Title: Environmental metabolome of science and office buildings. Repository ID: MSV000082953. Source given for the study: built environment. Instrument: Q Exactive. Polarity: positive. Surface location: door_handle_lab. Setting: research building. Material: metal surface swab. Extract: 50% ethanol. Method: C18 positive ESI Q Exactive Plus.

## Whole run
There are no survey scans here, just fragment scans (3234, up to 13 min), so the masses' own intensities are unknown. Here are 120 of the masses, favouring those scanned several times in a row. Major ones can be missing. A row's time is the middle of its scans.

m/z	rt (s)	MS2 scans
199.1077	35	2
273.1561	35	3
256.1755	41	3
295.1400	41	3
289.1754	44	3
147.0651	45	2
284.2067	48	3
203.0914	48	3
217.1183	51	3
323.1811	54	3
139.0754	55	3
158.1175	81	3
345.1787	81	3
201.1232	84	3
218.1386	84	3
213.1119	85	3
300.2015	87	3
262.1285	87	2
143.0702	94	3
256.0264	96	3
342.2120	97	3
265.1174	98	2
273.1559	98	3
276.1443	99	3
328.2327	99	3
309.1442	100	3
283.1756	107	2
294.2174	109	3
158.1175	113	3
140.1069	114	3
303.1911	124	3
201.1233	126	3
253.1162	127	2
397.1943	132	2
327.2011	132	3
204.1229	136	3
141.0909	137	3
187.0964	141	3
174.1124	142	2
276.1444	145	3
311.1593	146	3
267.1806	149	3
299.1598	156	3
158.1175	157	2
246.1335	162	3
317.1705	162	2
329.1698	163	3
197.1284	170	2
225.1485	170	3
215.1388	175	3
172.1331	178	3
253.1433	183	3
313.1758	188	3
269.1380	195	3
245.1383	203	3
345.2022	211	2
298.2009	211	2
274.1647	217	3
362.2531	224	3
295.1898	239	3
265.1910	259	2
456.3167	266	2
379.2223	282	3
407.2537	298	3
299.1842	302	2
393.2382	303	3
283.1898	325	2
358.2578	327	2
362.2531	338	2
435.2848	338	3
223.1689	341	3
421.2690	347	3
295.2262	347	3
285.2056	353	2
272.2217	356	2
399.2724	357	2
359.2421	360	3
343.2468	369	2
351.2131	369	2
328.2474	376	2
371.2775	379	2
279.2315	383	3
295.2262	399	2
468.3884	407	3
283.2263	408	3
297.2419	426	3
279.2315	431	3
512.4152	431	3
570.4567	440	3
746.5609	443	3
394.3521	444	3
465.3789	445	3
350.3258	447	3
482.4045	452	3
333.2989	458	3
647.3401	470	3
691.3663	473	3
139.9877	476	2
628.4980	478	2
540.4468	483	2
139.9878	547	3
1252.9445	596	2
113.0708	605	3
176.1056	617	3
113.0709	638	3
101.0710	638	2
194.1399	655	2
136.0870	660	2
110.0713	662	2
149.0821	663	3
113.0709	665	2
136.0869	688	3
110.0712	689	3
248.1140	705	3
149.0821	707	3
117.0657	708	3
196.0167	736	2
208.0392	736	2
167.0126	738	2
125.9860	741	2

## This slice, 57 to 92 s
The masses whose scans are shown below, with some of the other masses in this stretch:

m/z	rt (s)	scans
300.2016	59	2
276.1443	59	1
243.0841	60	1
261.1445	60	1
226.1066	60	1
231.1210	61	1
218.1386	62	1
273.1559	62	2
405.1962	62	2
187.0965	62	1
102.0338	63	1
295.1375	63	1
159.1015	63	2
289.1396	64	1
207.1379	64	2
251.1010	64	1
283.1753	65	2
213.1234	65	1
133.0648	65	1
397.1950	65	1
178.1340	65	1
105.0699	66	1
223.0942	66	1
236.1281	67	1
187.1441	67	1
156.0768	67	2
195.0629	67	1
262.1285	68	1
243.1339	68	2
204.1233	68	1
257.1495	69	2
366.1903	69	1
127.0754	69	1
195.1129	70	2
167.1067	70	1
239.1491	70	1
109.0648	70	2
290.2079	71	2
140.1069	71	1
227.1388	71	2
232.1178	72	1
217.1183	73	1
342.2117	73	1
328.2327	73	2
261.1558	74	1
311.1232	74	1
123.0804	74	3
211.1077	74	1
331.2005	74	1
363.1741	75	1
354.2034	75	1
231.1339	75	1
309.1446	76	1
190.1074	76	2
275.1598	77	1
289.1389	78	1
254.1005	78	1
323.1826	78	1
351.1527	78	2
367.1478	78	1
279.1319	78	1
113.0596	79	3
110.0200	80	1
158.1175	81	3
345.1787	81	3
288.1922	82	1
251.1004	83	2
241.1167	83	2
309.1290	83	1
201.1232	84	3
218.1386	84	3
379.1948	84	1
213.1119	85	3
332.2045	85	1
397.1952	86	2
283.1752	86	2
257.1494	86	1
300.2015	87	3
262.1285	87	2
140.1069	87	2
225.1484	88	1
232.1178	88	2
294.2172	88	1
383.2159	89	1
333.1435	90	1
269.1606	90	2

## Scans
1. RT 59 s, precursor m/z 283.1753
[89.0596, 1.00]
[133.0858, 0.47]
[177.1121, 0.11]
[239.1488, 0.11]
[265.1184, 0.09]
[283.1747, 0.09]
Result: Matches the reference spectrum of Hexaethylene glycol. Formula C12H26O7, ion [M+H]+, structure O(CCO)CCOCCOCCOCCOCCO.

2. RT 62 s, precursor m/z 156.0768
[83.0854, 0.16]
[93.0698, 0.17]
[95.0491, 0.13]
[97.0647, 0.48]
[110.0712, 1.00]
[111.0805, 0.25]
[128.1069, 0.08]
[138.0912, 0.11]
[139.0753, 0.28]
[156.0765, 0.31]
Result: Neutral losses: CH2O2 to 110.0712. Low-mass fragments fit 111.0805 C7H11O+, 110.0712 C5H8N3+, 97.0647 C6H9O+, 93.0698 C7H9+, 83.0854 C6H11+. Ranked ion formulas (unconfirmed): C6H10N3O2+, score 0.22. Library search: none.

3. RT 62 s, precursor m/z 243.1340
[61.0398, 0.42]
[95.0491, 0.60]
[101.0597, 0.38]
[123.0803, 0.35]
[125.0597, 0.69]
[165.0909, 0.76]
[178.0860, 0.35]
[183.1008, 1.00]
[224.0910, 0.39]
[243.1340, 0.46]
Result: C11H19N2O4+; most likely C11H18N2O4 as [M+H]+. No structure assigned. (p = 0.82)

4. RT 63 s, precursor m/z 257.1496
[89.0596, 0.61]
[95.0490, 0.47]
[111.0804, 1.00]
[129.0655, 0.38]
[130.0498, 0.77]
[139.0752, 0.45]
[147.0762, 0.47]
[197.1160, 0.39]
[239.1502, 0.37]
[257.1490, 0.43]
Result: C12H21N2O4+; most likely C12H20N2O4 as [M+H]+. No structure assigned. (p = 0.84)

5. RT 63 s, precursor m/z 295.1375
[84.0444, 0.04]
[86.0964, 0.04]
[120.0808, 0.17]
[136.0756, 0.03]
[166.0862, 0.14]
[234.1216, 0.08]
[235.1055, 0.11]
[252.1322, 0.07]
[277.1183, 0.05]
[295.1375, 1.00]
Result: Neutral losses: HNCO to 252.1322. Low-mass fragments fit 136.0756 C8H10NO+, 86.0964 C5H12N+, 84.0444 C4H6NO+. Ranked ion formulas (unconfirmed): C11H20N4NaO4+, score 0.12. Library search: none.

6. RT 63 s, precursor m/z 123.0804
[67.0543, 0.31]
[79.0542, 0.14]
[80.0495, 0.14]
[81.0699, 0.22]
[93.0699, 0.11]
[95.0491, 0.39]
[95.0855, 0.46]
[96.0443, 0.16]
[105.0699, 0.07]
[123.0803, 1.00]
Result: Neutral losses: CO to 95.0855, C2H4 to 95.0491, CH2O to 93.0699, C2H2O to 81.0699. C8H11O+; most likely C8H10O as [M+H]+. No structure assigned. (p = 0.84)

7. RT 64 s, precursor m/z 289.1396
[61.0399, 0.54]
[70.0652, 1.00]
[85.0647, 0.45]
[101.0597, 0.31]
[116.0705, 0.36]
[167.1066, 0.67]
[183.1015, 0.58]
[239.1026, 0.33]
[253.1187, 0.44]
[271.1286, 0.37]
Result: Neutral losses: H2O to 271.1286, 2 H2O to 253.1187. C12H21N2O6+; most likely C12H20N2O6 as [M+H]+. No structure assigned. (p = 0.75)

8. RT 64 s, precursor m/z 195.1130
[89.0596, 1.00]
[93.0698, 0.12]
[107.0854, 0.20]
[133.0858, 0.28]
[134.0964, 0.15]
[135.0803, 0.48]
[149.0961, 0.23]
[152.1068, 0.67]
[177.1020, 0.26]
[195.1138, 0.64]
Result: Ion formula C10H15N2O2+; adduct and structure open. (p = 0.96)

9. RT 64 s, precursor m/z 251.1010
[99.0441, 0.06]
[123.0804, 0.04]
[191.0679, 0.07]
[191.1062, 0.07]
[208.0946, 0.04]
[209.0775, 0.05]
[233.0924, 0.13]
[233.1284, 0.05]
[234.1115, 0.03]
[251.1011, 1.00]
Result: Neutral losses: HNCO to 208.0946. Low-mass fragments fit 123.0804 C8H11O+, 99.0441 C5H7O2+. No formula scored well. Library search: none.

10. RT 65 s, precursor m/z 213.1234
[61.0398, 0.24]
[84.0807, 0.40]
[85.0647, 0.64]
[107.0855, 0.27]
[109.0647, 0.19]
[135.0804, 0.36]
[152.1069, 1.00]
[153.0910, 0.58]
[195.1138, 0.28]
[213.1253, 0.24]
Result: Ion formula C10H17N2O3+; adduct and structure open. (p = 1.00)

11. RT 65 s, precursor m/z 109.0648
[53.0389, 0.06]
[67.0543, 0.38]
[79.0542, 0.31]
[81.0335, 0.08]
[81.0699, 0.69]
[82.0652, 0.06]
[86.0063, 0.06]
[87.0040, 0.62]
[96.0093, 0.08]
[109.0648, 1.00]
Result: Ion formula C7H9O+; adduct and structure open. (p = 1.00)

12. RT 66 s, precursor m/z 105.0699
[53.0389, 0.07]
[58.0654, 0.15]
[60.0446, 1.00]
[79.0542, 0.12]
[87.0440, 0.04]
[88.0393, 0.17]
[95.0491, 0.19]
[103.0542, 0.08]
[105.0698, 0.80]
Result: Ion formula probably C8H9+. A better scan would help confirm this. Much of the strong signal is not assigned to this ion.

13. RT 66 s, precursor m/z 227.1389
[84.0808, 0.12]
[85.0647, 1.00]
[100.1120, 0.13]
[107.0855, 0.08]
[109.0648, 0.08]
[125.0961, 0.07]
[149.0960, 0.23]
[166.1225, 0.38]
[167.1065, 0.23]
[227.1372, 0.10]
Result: Ion formula probably C11H19N2O3+. (p = 0.84)

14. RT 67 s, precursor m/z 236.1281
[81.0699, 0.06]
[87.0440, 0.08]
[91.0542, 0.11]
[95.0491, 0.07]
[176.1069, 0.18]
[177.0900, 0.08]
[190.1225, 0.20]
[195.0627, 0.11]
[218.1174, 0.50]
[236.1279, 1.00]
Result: C13H18NO3+; most likely C13H17NO3 as [M+H]+. No structure assigned. (p = 0.84)

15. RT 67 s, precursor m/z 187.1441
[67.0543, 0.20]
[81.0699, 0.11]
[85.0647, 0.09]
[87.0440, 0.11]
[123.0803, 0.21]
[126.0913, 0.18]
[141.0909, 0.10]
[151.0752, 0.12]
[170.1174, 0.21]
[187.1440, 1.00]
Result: Ion formula C9H19N2O2+; adduct and structure open. (p = 0.96)

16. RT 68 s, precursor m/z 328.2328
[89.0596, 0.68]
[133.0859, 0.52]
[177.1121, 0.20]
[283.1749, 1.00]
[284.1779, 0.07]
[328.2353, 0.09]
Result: Neutral losses: C2H7N to 283.1749. [M+NH4]+ of C14H30O7; best candidate, uncertain: CCOCCOCCOCCOCCOCCOCCO. (p = 0.61).
Possible structures for C14H30O7 [M+NH4]+ (probability):
  CCOCCOCCOCCOCCOCCOCCO 61%
  other 39%

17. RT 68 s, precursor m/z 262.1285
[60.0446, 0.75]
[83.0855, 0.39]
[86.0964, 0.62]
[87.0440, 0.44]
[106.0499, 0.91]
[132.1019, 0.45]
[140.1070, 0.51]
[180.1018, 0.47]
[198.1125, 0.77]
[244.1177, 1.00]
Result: C11H20NO6+; most likely C11H19NO6 as [M+H]+. No structure assigned. (p = 0.97).
Possible structures for C11H19NO6 [M+H]+ (probability):
  O=C(O)CCCCCCC(=O)NC(CO)C(=O)O (in silico) 18%
  other 82%

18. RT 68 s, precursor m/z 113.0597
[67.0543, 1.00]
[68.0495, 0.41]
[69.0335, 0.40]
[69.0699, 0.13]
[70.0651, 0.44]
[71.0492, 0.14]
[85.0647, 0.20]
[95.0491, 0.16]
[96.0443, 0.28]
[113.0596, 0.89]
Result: Neutral losses: H2O to 95.0491, CO to 85.0647, C2H2O to 71.0492, CH2O2 to 67.0543. Low-mass fragments fit 95.0491 C6H7O+, 85.0647 C5H9O+, 69.0335 C4H5O+, 68.0495 C4H6N+, 67.0543 C5H7+. No formula scored well. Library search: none.

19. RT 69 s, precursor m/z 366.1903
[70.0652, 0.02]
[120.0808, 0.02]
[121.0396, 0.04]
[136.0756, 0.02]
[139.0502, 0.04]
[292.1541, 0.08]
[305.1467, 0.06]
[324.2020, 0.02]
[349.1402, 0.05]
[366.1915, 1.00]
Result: Low-mass fragments fit 139.0502 C6H7N2O2+, 136.0756 C8H10NO+, 120.0808 C8H10N+, 70.0652 C4H8N+. No formula scored well. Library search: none.

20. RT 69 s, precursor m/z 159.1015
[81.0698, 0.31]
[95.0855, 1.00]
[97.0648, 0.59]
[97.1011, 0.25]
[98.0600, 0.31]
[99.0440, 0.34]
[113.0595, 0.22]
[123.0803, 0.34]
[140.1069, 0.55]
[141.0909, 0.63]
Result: Neutral losses: H2O to 141.0909, 2 H2O to 123.0803, C2H6O to 113.0595, CH2O2 + H2O to 95.0855. Low-mass fragments fit 141.0909 C8H13O2+, 99.0440 C5H7O2+, 97.0648 C6H9O+, 95.0855 C7H11+, 81.0698 C6H9+. No formula scored well. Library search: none.

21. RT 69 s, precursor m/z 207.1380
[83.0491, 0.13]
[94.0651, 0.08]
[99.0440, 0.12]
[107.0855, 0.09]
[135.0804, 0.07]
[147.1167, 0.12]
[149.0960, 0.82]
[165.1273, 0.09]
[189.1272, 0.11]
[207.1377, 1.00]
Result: Neutral losses: H2O to 189.1272, C2H2O to 165.1273, C2H4O2 to 147.1167. Ion formula probably C13H19O2+. A better scan would help confirm this. (p = 0.85)

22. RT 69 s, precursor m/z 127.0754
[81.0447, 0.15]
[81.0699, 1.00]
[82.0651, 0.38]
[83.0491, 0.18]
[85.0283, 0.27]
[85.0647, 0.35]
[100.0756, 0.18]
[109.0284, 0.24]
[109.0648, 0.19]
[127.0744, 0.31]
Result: Neutral losses: H2O to 109.0648, C2H2O to 85.0647, C3H6 to 85.0283, CH2O2 to 81.0699. Low-mass fragments fit 109.0648 C7H9O+, 85.0647 C5H9O+, 85.0283 C4H5O2+, 82.0651 C5H8N+, 81.0699 C6H9+. No formula scored well. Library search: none.

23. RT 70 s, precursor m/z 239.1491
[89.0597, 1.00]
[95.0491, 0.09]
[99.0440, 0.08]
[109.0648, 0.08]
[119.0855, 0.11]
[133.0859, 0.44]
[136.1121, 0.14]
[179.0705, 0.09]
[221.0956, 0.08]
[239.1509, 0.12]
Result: C10H23O6+; most likely C10H22O6 as [M+H]+. No structure assigned. (p = 0.79).
Possible structures for C10H22O6 [M+H]+ (probability):
  pentaethylene glycol, OCCOCCOCCOCCOCCO 42%
  other 58%

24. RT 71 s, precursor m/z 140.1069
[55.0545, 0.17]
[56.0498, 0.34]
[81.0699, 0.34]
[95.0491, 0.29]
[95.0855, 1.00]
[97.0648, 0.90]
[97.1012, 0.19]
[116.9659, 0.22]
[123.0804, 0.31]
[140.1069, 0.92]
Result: Ion formula C8H14NO+; adduct and structure open. (p = 1.00)

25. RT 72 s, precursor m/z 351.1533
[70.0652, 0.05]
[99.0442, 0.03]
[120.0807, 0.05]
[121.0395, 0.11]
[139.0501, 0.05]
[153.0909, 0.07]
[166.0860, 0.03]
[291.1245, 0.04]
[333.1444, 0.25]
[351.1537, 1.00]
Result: Low-mass fragments fit 139.0501 C6H7N2O2+, 120.0807 C8H10N+, 99.0442 C5H7O2+, 70.0652 C4H8N+. Ranked ion formulas (unconfirmed): C17H23N2O6+, score 0.52. If right, neutral C17H22N2O6, [M+H]+. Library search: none.

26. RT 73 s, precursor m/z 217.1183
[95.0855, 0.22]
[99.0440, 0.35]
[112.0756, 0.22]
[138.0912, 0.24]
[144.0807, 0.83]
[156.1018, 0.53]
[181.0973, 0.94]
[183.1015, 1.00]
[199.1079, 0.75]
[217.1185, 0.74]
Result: Neutral losses: H2O to 199.1079, 2 H2O to 181.0973. C9H17N2O4+; most likely C9H16N2O4 as [M+H]+. No structure assigned. (p = 0.92)

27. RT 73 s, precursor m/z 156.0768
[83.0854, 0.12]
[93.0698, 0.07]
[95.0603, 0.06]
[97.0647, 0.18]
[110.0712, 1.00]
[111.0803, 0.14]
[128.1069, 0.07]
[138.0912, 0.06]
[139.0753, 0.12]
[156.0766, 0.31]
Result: Neutral losses: CH2O2 to 110.0712. Likely histidine, NC(Cc1c[nH]cn1)C(=O)O (C6H9N3O2, [M+H]+). (p = 0.76).
Possible structures for C6H9N3O2 [M+H]+ (probability):
  histidine, NC(Cc1c[nH]cn1)C(=O)O 76%
  2-(2-amino-1H-imidazol-5-yl)propanoic acid, CC(C(=O)O)c1cnc(N)[nH]1 4%
  other 20%

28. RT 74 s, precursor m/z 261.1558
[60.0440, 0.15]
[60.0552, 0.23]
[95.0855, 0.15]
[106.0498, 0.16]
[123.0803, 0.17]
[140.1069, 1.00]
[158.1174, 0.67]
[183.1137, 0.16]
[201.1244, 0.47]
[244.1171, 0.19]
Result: Low-mass fragments fit 158.1174 C8H16NO2+, 140.1069 C8H14NO+, 123.0803 C8H11O+, 106.0498 C3H8NO3+, 60.0440 C2H6NO+. No formula scored well. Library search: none.

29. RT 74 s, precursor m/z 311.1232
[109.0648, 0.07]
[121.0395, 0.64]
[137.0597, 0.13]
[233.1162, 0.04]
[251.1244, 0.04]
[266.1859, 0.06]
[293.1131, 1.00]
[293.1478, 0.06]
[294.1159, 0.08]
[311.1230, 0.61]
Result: Formula only (level 4): C14H18N2O6, [M+H]+.

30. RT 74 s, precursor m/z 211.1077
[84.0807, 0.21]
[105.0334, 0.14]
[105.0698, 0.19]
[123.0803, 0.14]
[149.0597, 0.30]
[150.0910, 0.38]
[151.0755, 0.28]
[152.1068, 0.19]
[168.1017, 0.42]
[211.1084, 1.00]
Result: Ion formula probably C10H15N2O3+. (p = 0.76)

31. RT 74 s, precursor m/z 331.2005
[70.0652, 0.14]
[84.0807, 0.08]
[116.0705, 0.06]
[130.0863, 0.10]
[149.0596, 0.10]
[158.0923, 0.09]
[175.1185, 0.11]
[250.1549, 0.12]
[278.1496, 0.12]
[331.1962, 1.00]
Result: Low-mass fragments fit 130.0863 C6H12NO2+, 116.0705 C5H10NO2+, 84.0807 C5H10N+, 70.0652 C4H8N+. No formula scored well. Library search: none.

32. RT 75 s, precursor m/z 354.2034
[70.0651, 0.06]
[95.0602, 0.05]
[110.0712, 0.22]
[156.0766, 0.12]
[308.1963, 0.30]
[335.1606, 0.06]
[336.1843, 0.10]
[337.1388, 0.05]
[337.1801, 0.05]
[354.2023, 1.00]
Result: Low-mass fragments fit 156.0766 C6H10N3O2+, 110.0712 C5H8N3+, 95.0602 C5H7N2+, 70.0651 C4H8N+. No formula scored well. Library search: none. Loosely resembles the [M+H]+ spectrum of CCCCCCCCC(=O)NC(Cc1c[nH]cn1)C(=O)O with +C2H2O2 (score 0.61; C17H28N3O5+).

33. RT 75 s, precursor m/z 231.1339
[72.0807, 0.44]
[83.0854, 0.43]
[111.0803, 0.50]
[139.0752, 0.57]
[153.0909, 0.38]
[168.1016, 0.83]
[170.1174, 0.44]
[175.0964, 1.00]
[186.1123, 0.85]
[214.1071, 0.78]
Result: Ion formula C10H19N2O4+; adduct and structure open. (p = 0.99)

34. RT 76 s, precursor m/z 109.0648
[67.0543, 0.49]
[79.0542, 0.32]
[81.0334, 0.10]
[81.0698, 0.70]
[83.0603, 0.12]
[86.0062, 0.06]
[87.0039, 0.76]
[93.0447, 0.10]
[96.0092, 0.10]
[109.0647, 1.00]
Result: Neutral losses: CO to 81.0698, C2H4 to 81.0334, CH2O to 79.0542, C2H2O to 67.0543. Ion formula C7H9O+; adduct and structure open. (p = 1.00)

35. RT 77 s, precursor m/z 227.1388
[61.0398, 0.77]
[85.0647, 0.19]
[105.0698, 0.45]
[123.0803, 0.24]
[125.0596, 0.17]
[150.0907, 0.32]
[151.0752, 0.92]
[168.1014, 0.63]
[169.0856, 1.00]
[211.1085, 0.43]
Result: Ion formula probably C11H19N2O3+. (p = 0.86)

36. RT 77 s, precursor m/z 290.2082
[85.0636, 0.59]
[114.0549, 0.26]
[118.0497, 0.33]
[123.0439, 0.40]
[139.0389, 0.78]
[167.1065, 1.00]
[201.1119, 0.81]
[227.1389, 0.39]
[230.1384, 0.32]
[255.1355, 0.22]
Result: Low-mass fragments fit 118.0497 C4H8NO3+, 114.0549 C5H8NO2+. No formula scored well. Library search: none.

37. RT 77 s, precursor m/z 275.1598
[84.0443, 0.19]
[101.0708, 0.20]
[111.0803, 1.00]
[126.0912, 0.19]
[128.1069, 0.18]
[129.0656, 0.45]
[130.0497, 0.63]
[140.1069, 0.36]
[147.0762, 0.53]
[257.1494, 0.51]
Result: C12H23N2O5+; most likely C12H22N2O5 as [M+H]+. No structure assigned. (p = 0.94) Likely class: Carboxylic acids and derivatives.

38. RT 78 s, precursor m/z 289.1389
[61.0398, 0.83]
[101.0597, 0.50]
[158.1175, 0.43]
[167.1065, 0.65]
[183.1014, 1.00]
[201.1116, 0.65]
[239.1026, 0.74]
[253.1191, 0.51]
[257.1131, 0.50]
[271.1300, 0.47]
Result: C12H21N2O6+; most likely C12H20N2O6 as [M+H]+. No structure assigned. (p = 0.78)

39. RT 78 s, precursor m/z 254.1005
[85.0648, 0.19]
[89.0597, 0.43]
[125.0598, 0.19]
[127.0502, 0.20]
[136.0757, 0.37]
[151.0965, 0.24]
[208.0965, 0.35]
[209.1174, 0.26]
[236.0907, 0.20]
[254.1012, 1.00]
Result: Neutral losses: H2O to 236.0907. Low-mass fragments fit 151.0965 C6H15O4+, 136.0757 C8H10NO+, 125.0598 C7H9O2+, 89.0597 C4H9O2+, 85.0648 C5H9O+. No formula scored well. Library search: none.

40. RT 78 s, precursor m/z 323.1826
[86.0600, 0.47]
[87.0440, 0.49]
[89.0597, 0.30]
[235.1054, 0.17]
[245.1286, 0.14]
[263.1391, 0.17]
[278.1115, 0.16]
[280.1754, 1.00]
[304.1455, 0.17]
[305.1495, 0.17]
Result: Low-mass fragments fit 89.0597 C4H9O2+, 87.0440 C4H7O2+, 86.0600 C4H8NO+. No formula scored well. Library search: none.

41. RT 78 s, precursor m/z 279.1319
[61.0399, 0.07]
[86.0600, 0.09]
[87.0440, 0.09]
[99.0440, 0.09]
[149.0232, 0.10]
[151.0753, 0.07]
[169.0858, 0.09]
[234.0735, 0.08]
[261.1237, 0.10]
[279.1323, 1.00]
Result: Neutral losses: C2H7N to 234.0735. Ion formula probably C12H20N2NaO4+. This ion alone may not settle the call. (p = 0.67)

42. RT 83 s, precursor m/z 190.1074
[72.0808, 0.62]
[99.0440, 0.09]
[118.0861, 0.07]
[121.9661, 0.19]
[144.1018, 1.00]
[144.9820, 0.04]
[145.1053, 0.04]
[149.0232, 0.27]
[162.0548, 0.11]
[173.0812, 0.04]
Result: Ion formula C8H16NO4+; adduct and structure open. (p = 1.00)

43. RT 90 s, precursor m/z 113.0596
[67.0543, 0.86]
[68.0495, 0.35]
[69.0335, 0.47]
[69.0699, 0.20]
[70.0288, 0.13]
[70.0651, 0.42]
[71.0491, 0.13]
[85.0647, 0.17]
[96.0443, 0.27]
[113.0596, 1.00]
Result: Neutral losses: CO to 85.0647, C2H2O to 71.0491, CO2 to 69.0699, CH2O2 to 67.0543. Low-mass fragments fit 85.0647 C5H9O+, 69.0699 C5H9+, 69.0335 C4H5O+, 68.0495 C4H6N+, 67.0543 C5H7+. No formula scored well. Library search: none.

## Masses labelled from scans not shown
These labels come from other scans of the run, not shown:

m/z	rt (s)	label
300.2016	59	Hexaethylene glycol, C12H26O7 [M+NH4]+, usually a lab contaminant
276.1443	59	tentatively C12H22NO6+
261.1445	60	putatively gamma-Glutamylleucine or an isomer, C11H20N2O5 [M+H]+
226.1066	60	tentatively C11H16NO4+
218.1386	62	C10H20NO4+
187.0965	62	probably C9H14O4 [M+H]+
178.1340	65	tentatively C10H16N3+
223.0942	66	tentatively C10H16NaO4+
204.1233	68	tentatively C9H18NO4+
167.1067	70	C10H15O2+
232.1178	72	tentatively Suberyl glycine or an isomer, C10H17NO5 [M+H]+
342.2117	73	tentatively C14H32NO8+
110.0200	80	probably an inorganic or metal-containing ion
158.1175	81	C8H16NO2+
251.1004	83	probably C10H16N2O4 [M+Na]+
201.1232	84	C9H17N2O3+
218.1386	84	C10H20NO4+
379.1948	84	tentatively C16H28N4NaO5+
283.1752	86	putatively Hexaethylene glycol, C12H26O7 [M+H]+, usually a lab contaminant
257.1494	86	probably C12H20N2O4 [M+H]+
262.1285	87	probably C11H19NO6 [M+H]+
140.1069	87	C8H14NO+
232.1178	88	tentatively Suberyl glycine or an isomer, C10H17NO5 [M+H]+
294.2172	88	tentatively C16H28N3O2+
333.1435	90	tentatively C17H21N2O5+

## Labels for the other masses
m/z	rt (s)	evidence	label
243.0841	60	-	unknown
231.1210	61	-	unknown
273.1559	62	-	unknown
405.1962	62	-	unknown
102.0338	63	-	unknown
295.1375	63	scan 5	unknown
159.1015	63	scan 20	unknown
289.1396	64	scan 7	probably C12H20N2O6 [M+H]+
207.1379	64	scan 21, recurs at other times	tentatively C13H19O2+ (perhaps background, or a peak's tail)
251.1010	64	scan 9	unknown
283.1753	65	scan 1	putatively Hexaethylene glycol, C12H26O7 [M+H]+, usually a lab contaminant
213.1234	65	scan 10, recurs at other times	C10H17N2O3+ (perhaps background, or a peak's tail)
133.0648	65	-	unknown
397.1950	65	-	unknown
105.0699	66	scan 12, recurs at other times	tentatively C8H9+ (the spectrum may be mixed) (perhaps background, or a peak's tail)
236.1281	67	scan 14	probably C13H17NO3 [M+H]+
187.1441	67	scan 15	C9H19N2O2+
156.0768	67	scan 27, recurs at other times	likely histidine, C6H9N3O2 [M+H]+ (perhaps background, or a peak's tail)
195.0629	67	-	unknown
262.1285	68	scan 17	probably C11H19NO6 [M+H]+
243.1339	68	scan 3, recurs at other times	probably C11H18N2O4 [M+H]+ (perhaps background, or a peak's tail)
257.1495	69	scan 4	probably C12H20N2O4 [M+H]+
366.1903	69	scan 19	unknown
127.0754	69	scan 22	unknown
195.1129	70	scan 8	C10H15N2O2+
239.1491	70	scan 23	probably C10H22O6 [M+H]+, in a PEG-type series, so probably a contaminant
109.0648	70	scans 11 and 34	C7H9O+
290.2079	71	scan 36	unknown
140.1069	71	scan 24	C8H14NO+
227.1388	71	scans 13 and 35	tentatively C11H19N2O3+
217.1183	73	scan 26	probably C9H16N2O4 [M+H]+
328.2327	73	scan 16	tentatively CCOCCOCCOCCOCCOCCOCCO, C14H30O7 [M+NH4]+, usually a lab contaminant
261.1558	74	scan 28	unknown
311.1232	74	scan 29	probably C14H18N2O6 [M+H]+
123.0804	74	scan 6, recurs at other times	probably C8H10O [M+H]+ (perhaps background, or a peak's tail)
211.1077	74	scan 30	tentatively C10H15N2O3+
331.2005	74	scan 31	unknown
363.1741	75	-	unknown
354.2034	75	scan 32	unknown
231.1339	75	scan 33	C10H19N2O4+
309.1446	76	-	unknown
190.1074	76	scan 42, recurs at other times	C8H16NO4+ (perhaps background, or a peak's tail)
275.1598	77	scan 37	probably C12H22N2O5 [M+H]+
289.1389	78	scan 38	probably C12H20N2O6 [M+H]+
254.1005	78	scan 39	unknown
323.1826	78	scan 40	unknown
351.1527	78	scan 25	unknown
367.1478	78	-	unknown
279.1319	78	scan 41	tentatively C12H20N2NaO4+
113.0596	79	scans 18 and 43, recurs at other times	unknown (perhaps background, or a peak's tail)
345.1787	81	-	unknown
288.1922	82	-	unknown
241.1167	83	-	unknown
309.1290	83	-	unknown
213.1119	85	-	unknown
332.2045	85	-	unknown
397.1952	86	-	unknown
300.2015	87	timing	probably [M+NH4]+ of the molecule that gives 283.1752 (putatively Hexaethylene glycol), usually a lab contaminant
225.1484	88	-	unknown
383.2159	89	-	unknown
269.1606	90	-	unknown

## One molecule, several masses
- At 86 s, 2 masses probably come from one molecule, putatively Hexaethylene glycol (C12H26O7), usually a lab contaminant: 283.1752 [M+H]+ and 300.2015 [M+NH4]+.